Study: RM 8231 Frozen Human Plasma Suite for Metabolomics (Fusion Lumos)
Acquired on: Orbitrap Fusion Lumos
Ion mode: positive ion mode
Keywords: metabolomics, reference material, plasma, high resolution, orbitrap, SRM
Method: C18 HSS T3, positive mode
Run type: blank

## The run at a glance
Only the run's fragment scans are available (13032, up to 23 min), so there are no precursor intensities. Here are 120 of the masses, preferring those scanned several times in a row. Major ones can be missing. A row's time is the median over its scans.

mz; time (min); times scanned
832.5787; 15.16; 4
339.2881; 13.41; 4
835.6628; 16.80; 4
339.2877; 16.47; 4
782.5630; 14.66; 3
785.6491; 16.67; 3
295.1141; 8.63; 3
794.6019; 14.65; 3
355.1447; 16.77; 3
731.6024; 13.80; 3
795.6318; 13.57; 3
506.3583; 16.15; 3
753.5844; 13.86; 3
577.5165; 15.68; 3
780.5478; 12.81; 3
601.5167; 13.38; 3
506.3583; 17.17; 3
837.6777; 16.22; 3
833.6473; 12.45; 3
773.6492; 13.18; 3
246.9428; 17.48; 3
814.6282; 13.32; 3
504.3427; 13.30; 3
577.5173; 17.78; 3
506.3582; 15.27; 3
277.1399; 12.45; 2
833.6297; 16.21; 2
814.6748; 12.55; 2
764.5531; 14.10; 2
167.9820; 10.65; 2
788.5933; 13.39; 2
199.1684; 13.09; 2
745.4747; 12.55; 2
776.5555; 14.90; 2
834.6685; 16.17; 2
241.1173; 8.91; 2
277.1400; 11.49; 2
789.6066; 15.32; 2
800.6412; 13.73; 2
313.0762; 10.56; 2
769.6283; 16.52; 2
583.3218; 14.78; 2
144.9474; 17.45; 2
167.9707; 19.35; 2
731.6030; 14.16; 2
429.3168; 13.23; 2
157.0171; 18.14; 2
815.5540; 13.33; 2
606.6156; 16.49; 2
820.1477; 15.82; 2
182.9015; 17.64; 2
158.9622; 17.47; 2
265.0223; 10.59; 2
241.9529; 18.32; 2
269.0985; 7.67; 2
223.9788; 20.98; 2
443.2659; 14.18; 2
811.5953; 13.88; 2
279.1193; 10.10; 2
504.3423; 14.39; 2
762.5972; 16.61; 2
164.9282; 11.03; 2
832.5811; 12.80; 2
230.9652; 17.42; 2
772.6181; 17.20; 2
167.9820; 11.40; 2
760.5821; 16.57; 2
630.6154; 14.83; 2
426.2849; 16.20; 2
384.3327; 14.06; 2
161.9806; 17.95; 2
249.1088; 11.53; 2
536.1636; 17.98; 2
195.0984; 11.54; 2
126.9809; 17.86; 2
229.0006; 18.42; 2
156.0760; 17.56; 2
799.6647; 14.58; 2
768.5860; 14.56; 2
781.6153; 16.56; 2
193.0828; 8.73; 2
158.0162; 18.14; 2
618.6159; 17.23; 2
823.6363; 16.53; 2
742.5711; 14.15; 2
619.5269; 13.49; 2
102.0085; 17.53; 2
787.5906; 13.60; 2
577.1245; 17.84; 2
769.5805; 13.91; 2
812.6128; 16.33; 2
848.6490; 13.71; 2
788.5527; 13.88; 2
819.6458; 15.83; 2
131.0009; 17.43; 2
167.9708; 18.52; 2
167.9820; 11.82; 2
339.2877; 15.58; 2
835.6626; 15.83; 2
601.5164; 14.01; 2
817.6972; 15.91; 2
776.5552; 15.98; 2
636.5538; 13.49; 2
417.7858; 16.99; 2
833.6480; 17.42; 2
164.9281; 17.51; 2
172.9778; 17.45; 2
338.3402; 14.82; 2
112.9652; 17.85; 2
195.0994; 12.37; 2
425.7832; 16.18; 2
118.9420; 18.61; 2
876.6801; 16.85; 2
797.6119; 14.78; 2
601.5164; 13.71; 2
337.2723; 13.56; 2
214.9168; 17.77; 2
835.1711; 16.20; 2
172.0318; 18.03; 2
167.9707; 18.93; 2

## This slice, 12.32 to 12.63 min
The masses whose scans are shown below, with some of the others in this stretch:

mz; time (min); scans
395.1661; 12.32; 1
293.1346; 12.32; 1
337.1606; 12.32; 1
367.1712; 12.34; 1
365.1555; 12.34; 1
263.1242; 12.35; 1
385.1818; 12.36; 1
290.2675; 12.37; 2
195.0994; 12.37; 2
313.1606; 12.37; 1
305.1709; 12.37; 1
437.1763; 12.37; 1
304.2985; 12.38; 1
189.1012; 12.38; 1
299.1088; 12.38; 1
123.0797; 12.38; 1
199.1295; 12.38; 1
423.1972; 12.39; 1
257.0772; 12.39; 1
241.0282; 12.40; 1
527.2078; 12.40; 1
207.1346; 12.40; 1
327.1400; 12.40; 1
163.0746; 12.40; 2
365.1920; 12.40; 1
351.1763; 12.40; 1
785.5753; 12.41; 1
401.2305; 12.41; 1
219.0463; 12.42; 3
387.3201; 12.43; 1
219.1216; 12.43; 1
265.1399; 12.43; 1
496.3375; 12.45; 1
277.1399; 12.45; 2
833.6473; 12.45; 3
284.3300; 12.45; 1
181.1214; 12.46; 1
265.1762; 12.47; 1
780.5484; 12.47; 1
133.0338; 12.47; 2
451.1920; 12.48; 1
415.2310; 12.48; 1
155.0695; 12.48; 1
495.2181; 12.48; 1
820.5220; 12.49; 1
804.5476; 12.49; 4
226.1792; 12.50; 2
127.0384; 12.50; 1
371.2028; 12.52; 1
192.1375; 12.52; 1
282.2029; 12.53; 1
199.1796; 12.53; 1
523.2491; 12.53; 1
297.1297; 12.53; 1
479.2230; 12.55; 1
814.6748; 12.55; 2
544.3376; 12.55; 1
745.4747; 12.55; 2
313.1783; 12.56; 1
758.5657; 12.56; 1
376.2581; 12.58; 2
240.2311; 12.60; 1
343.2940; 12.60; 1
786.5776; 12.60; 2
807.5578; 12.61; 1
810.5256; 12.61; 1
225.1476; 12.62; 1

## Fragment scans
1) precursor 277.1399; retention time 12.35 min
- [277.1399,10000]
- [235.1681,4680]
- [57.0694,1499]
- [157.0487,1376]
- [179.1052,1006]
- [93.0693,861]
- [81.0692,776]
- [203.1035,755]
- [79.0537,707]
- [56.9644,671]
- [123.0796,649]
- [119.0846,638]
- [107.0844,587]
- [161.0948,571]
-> Ion C14H22NaO4+, likely [M+Na]+ of C14H22O4; structure open. Confidence 0.79.
Peak formulas, by exact mass:
  277.1399 C14H22NaO4+ (precursor)
  203.1035 C11H16NaO2+ loss of C3H6O2
  179.1052 C11H15O2+ loss of C3H7NaO2
  161.0948 C11H13O+
  157.0487 C7H9O4+ loss of C7H13Na
  123.0796 C8H11O+ loss of C6H11NaO3
  119.0846 C9H11+ loss of C5H11NaO4
  107.0844 C8H11+ loss of C6H11NaO4
  93.0693 C7H9+ loss of C7H13NaO4
  81.0692 C6H9+ loss of C8H13NaO4
  79.0537 C6H7+ loss of C8H15NaO4
  57.0694 C4H9+

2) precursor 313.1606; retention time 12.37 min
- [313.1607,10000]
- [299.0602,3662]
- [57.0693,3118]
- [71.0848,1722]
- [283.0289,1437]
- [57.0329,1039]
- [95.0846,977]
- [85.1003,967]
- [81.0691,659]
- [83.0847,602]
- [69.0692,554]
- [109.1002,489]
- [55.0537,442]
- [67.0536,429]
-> By mass alone: 109.1002 C8H13+, 95.0846 C7H11+, 85.1003 C6H13+, 83.0847 C6H11+, 81.0691 C6H9+, 71.0848 C5H11+, 69.0692 C5H9+, 67.0536 C5H7+, 57.0693 C4H9+, 57.0329 C3H5O+, 55.0537 C4H7+.

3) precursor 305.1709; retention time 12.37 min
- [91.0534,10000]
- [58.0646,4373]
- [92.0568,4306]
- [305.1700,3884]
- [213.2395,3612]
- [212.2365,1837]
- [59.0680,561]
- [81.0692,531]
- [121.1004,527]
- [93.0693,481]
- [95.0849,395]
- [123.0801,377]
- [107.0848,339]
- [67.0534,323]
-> Ion C16H26NaO4+, likely [M+Na]+ of C16H26O4; structure open.

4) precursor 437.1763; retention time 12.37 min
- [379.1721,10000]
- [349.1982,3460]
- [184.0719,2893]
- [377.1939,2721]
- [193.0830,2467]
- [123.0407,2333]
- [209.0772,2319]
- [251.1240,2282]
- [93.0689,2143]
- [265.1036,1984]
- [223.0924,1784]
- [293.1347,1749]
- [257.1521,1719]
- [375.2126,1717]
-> Ion formula probably C20H30NaO9+. A better scan would help confirm this. Confidence 0.85.
Peak formulas, by exact mass:
  379.1721 C20H27O7+
  293.1347 C14H22NaO5+ loss of C6H8O4
  265.1036 C12H18NaO5+ loss of C8H12O4
  257.1521 C17H21O2+
  251.1240 C12H20NaO4+ loss of C8H10O5
  223.0924 C10H16NaO4+
  209.0772 C9H14NaO4+
  123.0407 C5H8NaO2+
  93.0689 C7H9+

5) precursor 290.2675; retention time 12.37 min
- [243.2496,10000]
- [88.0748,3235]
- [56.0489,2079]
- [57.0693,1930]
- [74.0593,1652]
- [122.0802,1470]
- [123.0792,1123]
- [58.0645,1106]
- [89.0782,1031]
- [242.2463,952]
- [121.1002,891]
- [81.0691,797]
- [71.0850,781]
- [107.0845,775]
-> Ion formula probably C16H36NO3+. Confidence 0.61.
Peak formulas, by exact mass:
  242.2463 C15H32NO+ loss of CH4O2
  123.0792 C8H11O+
  122.0802 C4H12NO3+ loss of C12H24
  121.1002 C9H13+
  107.0845 C8H11+
  88.0748 C4H10NO+
  81.0691 C6H9+
  74.0593 C3H8NO+
  71.0850 C5H11+
  58.0645 C3H8N+
  57.0693 C4H9+
  56.0489 C3H6N+

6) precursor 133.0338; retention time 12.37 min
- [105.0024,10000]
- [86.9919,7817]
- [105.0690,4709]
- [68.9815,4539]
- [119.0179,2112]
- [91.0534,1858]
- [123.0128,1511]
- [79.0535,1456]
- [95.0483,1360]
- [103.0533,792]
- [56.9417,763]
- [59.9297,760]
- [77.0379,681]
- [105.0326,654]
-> Likely magnesium adduct ion: MgC3H9O4+. Confidence 0.97.

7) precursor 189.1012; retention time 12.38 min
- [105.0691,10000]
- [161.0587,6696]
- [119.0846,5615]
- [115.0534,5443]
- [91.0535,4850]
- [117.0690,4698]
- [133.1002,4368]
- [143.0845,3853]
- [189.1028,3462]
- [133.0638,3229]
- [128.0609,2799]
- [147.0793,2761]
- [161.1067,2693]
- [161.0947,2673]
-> Ion formula probably C11H13N2O+. Confidence 0.61.
Peak formulas, by exact mass:
  189.1028 C11H13N2O+ (precursor)
  161.1067 C10H13N2+ loss of CO
  147.0793 C10H11O+ loss of CH2N2
  133.1002 C10H13+ loss of CN2O
  133.0638 C9H9O+ loss of C2H4N2
  128.0609 C10H8+•
  119.0846 C9H11+ loss of C2H2N2O
  117.0690 C9H9+ loss of C2H4N2O
  115.0534 C9H7+ loss of C2H6N2O
  105.0691 C8H9+ loss of C3H4N2O
  91.0535 C7H7+ loss of C4H6N2O

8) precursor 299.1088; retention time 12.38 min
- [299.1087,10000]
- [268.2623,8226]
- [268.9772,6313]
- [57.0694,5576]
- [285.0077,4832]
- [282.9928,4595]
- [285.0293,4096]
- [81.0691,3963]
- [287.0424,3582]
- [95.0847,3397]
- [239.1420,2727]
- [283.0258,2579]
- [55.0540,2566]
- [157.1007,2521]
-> Ion formula probably C12H20NaO7+. The call may need more than this one scan.

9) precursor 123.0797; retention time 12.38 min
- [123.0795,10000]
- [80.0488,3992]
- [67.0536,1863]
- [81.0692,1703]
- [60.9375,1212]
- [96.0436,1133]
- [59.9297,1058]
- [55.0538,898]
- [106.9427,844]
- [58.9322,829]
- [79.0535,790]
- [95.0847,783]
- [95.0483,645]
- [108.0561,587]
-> Ion formula probably C8H11O+. A better scan would help confirm this.

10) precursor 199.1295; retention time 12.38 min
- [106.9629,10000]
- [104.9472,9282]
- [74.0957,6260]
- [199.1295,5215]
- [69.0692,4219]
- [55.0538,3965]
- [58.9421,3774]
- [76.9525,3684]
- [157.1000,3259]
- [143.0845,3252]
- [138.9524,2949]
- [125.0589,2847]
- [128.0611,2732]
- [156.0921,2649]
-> By mass alone: 125.0589 C7H9O2+, 74.0957 C4H12N+.

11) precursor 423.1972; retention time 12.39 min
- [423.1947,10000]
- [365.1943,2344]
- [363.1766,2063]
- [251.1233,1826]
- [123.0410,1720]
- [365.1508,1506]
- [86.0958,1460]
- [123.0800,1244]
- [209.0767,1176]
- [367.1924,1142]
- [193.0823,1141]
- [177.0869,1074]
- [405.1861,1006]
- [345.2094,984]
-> Mass differences fit H2O to 405.1861. By mass alone: 123.0800 C8H11O+, 86.0958 C5H12N+.

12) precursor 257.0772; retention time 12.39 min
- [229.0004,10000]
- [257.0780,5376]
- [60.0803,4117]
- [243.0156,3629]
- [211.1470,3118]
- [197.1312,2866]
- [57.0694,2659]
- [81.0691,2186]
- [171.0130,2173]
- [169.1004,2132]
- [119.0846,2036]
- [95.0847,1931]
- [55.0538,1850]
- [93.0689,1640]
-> By mass alone: 119.0846 C9H11+, 95.0847 C7H11+, 93.0689 C7H9+, 81.0691 C6H9+, 60.0803 C3H10N+, 57.0694 C4H9+, 55.0538 C4H7+.

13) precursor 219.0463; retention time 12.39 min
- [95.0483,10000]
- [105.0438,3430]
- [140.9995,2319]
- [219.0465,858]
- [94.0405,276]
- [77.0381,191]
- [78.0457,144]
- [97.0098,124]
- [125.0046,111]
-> Likely Diphenylsulfone, O=S(=O)(c1ccccc1)c1ccccc1 (C12H10O2S, [M+H]+). Confidence 0.75. Class: Benzene and substituted derivatives.
Chance of each structure for C12H10O2S [M+H]+:
  Diphenylsulfone, O=S(=O)(c1ccccc1)c1ccccc1: 75%
  something else: 25%
Peak formulas, by exact mass:
  219.0465 C12H11O2S+ (precursor)
  140.9995 C6H5O2S+ (*S(=O)(=O)c1ccccc1)
  95.0483 C6H7O+ loss of C6H4OS

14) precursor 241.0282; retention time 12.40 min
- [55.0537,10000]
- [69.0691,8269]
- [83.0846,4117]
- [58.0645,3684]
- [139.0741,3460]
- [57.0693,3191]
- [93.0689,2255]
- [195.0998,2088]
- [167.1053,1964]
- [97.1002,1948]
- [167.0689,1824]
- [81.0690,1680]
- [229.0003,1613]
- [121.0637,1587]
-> Composition C12H10NaO2S+; not identified further. Another ion of the same compound would help confirm this.

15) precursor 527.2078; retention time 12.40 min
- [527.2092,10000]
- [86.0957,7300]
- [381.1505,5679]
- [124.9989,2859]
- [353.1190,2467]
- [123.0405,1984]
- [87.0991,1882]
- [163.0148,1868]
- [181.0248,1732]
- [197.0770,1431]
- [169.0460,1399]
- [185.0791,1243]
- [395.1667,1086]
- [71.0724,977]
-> Mass differences fit C6H10O4 to 381.1505. By mass alone: 86.0957 C5H12N+.

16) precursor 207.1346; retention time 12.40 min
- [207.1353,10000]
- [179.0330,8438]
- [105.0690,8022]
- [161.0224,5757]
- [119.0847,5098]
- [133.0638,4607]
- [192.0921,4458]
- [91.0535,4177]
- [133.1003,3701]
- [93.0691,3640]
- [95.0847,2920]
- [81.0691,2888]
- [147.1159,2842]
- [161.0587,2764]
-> Composition C13H19O2+; not identified further. Confidence 0.92.
Peak formulas, by exact mass:
  207.1353 C13H19O2+ (precursor)
  147.1159 C11H15+ loss of C2H4O2
  133.1003 C10H13+ loss of C3H6O2
  133.0638 C9H9O+ loss of C4H10O
  119.0847 C9H11+ loss of C4H8O2
  105.0690 C8H9+ loss of C5H10O2
  95.0847 C7H11+ loss of C6H8O2
  93.0691 C7H9+ loss of C6H10O2
  91.0535 C7H7+ loss of C6H12O2
  81.0691 C6H9+ loss of C7H10O2

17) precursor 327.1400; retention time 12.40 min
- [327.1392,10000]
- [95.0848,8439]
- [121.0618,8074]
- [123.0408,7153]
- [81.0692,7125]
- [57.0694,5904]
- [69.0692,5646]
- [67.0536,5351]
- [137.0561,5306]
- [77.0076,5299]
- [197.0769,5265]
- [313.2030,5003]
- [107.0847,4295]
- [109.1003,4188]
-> Ion formula probably C14H24NaO7+. Another ion of the same compound would help confirm this. Confidence 0.65.
Peak formulas, by exact mass:
  327.1392 C14H24NaO7+ (precursor)
  197.0769 C8H14NaO4+ loss of C6H10O3
  137.0561 C6H10NaO2+ loss of C8H14O5
  123.0408 C5H8NaO2+
  121.0618 C6H10NaO+
  109.1003 C8H13+
  107.0847 C8H11+
  95.0848 C7H11+
  81.0692 C6H9+
  69.0692 C5H9+
  67.0536 C5H7+
  57.0694 C4H9+

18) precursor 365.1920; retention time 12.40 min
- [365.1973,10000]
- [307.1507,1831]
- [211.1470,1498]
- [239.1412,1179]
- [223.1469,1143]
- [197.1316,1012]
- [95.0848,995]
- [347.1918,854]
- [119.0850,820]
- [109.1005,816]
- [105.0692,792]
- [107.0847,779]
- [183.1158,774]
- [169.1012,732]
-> By mass alone: 119.0850 C9H11+, 109.1005 C8H13+, 107.0847 C8H11+, 105.0692 C8H9+, 95.0848 C7H11+.

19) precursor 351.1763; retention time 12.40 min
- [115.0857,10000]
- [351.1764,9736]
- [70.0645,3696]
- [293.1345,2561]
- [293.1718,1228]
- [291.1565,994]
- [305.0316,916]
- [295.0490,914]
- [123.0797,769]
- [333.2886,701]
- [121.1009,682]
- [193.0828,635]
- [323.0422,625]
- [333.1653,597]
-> Ranked ion formulas (unconfirmed): C15H23N6O4+ 0.68. Top candidate: [M+H]+ of C15H22N6O4. Under C15H23N6O4+: assigned product ions: 333.1653 C15H21N6O3+, 123.0797 C8H11O+, 121.1009 C9H13+, 115.0857 C5H11N2O+, 70.0645 C4H8N+.

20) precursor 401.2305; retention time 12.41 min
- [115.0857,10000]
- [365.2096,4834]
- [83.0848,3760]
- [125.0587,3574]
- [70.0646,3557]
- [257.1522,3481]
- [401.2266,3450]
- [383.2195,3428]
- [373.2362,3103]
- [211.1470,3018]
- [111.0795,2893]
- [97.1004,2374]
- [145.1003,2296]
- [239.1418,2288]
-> Mass differences fit H2O to 383.2195. By mass alone: 145.1003 C11H13+, 125.0587 C7H9O2+, 115.0857 C5H11N2O+, 111.0795 C7H11O+, 97.1004 C7H13+, 83.0848 C6H11+, 70.0646 C4H8N+.

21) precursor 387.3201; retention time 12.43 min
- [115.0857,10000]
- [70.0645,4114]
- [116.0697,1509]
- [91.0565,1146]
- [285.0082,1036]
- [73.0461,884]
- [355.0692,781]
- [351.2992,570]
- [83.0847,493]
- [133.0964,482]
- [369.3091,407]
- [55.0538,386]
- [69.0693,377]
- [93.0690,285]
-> [M+H]+ of C21H42N2O4; a weak lead is 3-hydroxyhexadecanoyl ornithine, CCCCCCCCCCCCCC(O)CC(=O)NC(CCCN)C(=O)O or something close to it. Confidence 0.54. Class: Carboxylic acids and derivatives.
Peak formulas, by exact mass:
  369.3091 C21H41N2O3+ loss of H2O
  351.2992 C21H39N2O2+ loss of 2 H2O
  133.0964 C5H13N2O2+
  116.0697 C5H10NO2+
  115.0857 C5H11N2O+
  83.0847 C6H11+
  70.0645 C4H8N+

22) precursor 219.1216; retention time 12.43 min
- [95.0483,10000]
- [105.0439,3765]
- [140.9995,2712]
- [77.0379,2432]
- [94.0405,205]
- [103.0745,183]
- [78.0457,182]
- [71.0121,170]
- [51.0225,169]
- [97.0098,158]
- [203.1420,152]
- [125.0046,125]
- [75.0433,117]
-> Ion formula probably C10H19O5+. Another ion of the same compound would help confirm this. Confidence 0.58.
Peak formulas, by exact mass:
  95.0483 C6H7O+
  77.0379 C6H5+

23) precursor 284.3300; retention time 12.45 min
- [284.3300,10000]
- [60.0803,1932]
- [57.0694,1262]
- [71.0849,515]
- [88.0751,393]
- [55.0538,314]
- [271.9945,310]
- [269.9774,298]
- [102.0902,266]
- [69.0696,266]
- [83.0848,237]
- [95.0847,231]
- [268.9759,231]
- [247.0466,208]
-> Composition C19H42N+; not identified further. Confidence 1.00. Class: Organonitrogen compounds.
Peak formulas, by exact mass:
  284.3300 C19H42N+ (precursor)
  83.0848 C6H11+
  71.0849 C5H11+
  69.0696 C5H9+
  60.0803 C3H10N+
  57.0694 C4H9+
  55.0538 C4H7+

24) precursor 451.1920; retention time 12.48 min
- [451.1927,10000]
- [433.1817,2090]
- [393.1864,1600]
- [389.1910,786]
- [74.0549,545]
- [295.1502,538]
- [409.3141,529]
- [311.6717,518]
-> Ion formula probably C21H32NaO9+. Confidence 0.86.
Peak formulas, by exact mass:
  451.1927 C21H32NaO9+ (precursor)
  433.1817 C21H30NaO8+ loss of H2O
  389.1910 C20H30NaO6+ loss of CH2O3
  295.1502 C14H24NaO5+ loss of C7H8O4

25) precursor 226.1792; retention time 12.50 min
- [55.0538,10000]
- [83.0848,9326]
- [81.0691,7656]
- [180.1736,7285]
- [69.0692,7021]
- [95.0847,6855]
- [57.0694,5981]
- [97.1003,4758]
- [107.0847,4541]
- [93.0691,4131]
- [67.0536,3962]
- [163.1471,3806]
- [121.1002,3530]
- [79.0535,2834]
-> Composition C13H24NO2+; not identified further. Confidence 0.99.
Chance of each structure for C13H25NO3 [M+H-H2O]+:
  13-amino-13-oxotridecanoic acid, NC(=O)CCCCCCCCCCCC(=O)O (in silico): 11%
  something else: 89%
Peak formulas, by exact mass:
  180.1736 C12H22N+ loss of CH2O2
  163.1471 C12H19+ loss of CH5NO2
  121.1002 C9H13+ loss of C4H11NO2
  107.0847 C8H11+ loss of C5H13NO2
  97.1003 C7H13+ loss of C6H11NO2
  95.0847 C7H11+ loss of C6H13NO2
  93.0691 C7H9+ loss of C6H15NO2
  83.0848 C6H11+ loss of C7H13NO2
  81.0691 C6H9+ loss of C7H15NO2
  79.0535 C6H7+ loss of C7H17NO2
  69.0692 C5H9+ loss of C8H15NO2
  67.0536 C5H7+ loss of C8H17NO2
  57.0694 C4H9+ loss of C9H15NO2
  55.0538 C4H7+ loss of C9H17NO2

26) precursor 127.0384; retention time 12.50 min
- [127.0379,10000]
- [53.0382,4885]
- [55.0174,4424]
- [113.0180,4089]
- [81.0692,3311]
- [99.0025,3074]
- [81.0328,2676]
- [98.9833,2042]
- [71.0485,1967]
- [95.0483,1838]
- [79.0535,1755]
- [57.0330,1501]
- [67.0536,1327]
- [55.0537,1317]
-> Composition C6H7O3+; not identified further.

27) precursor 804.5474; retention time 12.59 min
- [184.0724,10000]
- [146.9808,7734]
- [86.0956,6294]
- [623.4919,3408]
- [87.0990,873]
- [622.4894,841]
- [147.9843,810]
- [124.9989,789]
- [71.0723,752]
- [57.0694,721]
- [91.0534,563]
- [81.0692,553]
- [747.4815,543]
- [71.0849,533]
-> Ion formula probably C44H80NNaO8P+. Confidence 0.88. Class: Glycerophospholipids.
Peak formulas, by exact mass:
  146.9808 C2H5NaO4P+
  91.0534 C7H7+
  86.0956 C5H12N+
  81.0692 C6H9+
  71.0849 C5H11+
  57.0694 C4H9+

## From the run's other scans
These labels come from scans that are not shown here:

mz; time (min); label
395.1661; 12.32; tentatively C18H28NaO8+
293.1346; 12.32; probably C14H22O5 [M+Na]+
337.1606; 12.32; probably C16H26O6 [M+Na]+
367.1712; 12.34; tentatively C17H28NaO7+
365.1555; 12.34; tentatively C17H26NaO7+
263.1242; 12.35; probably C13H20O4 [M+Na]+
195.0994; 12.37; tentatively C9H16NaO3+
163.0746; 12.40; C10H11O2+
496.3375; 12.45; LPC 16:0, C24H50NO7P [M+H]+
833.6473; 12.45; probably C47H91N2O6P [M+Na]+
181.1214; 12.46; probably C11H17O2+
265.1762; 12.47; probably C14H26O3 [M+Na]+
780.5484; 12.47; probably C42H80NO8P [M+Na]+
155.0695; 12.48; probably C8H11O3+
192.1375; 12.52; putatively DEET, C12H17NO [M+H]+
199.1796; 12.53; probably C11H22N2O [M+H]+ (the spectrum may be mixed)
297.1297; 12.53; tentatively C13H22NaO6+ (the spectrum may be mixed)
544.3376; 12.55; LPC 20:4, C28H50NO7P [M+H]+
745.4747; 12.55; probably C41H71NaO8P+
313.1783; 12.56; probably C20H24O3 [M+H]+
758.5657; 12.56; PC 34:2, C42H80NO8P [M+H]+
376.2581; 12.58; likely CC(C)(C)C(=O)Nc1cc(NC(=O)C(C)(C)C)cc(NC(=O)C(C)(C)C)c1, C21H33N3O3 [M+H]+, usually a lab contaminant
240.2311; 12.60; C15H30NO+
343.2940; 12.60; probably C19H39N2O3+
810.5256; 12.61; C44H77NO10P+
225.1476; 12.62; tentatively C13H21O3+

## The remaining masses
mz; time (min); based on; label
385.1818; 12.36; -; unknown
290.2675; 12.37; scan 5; tentatively C16H36NO3+
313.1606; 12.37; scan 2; unknown
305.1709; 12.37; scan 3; probably C16H26O4 [M+Na]+
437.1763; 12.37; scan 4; tentatively C20H30NaO9+
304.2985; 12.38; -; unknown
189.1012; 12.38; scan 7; tentatively C11H13N2O+
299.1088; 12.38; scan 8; tentatively C12H20NaO7+
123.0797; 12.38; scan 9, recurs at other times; tentatively C8H11O+ (perhaps background, or a peak's tail)
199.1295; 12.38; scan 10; unknown
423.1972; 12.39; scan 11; unknown
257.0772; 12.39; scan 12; unknown
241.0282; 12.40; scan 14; probably C12H10NaO2S+
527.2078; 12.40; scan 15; unknown
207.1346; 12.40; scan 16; C13H19O2+
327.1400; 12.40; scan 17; tentatively C14H24NaO7+
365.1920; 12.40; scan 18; unknown
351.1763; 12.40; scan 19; unknown
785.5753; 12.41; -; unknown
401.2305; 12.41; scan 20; unknown
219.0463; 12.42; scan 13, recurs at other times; likely Diphenylsulfone, C12H10O2S [M+H]+, usually a lab contaminant (perhaps background, or a peak's tail)
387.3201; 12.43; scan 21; tentatively 3-hydroxyhexadecanoyl ornithine or an isomer, C21H42N2O4 [M+H]+
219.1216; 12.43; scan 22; tentatively C10H19O5+
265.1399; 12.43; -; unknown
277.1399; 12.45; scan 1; probably C14H22O4 [M+Na]+
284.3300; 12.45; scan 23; C19H42N+
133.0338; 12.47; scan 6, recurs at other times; probably a magnesium adduct ion (perhaps background, or a peak's tail)
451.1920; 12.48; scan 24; tentatively C21H32NaO9+
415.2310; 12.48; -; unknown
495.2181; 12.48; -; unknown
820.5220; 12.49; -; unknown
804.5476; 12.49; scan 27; tentatively C44H80NNaO8P+
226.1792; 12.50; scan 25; C13H24NO2+
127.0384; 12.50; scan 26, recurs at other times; probably C6H7O3+ (perhaps background, or a peak's tail)
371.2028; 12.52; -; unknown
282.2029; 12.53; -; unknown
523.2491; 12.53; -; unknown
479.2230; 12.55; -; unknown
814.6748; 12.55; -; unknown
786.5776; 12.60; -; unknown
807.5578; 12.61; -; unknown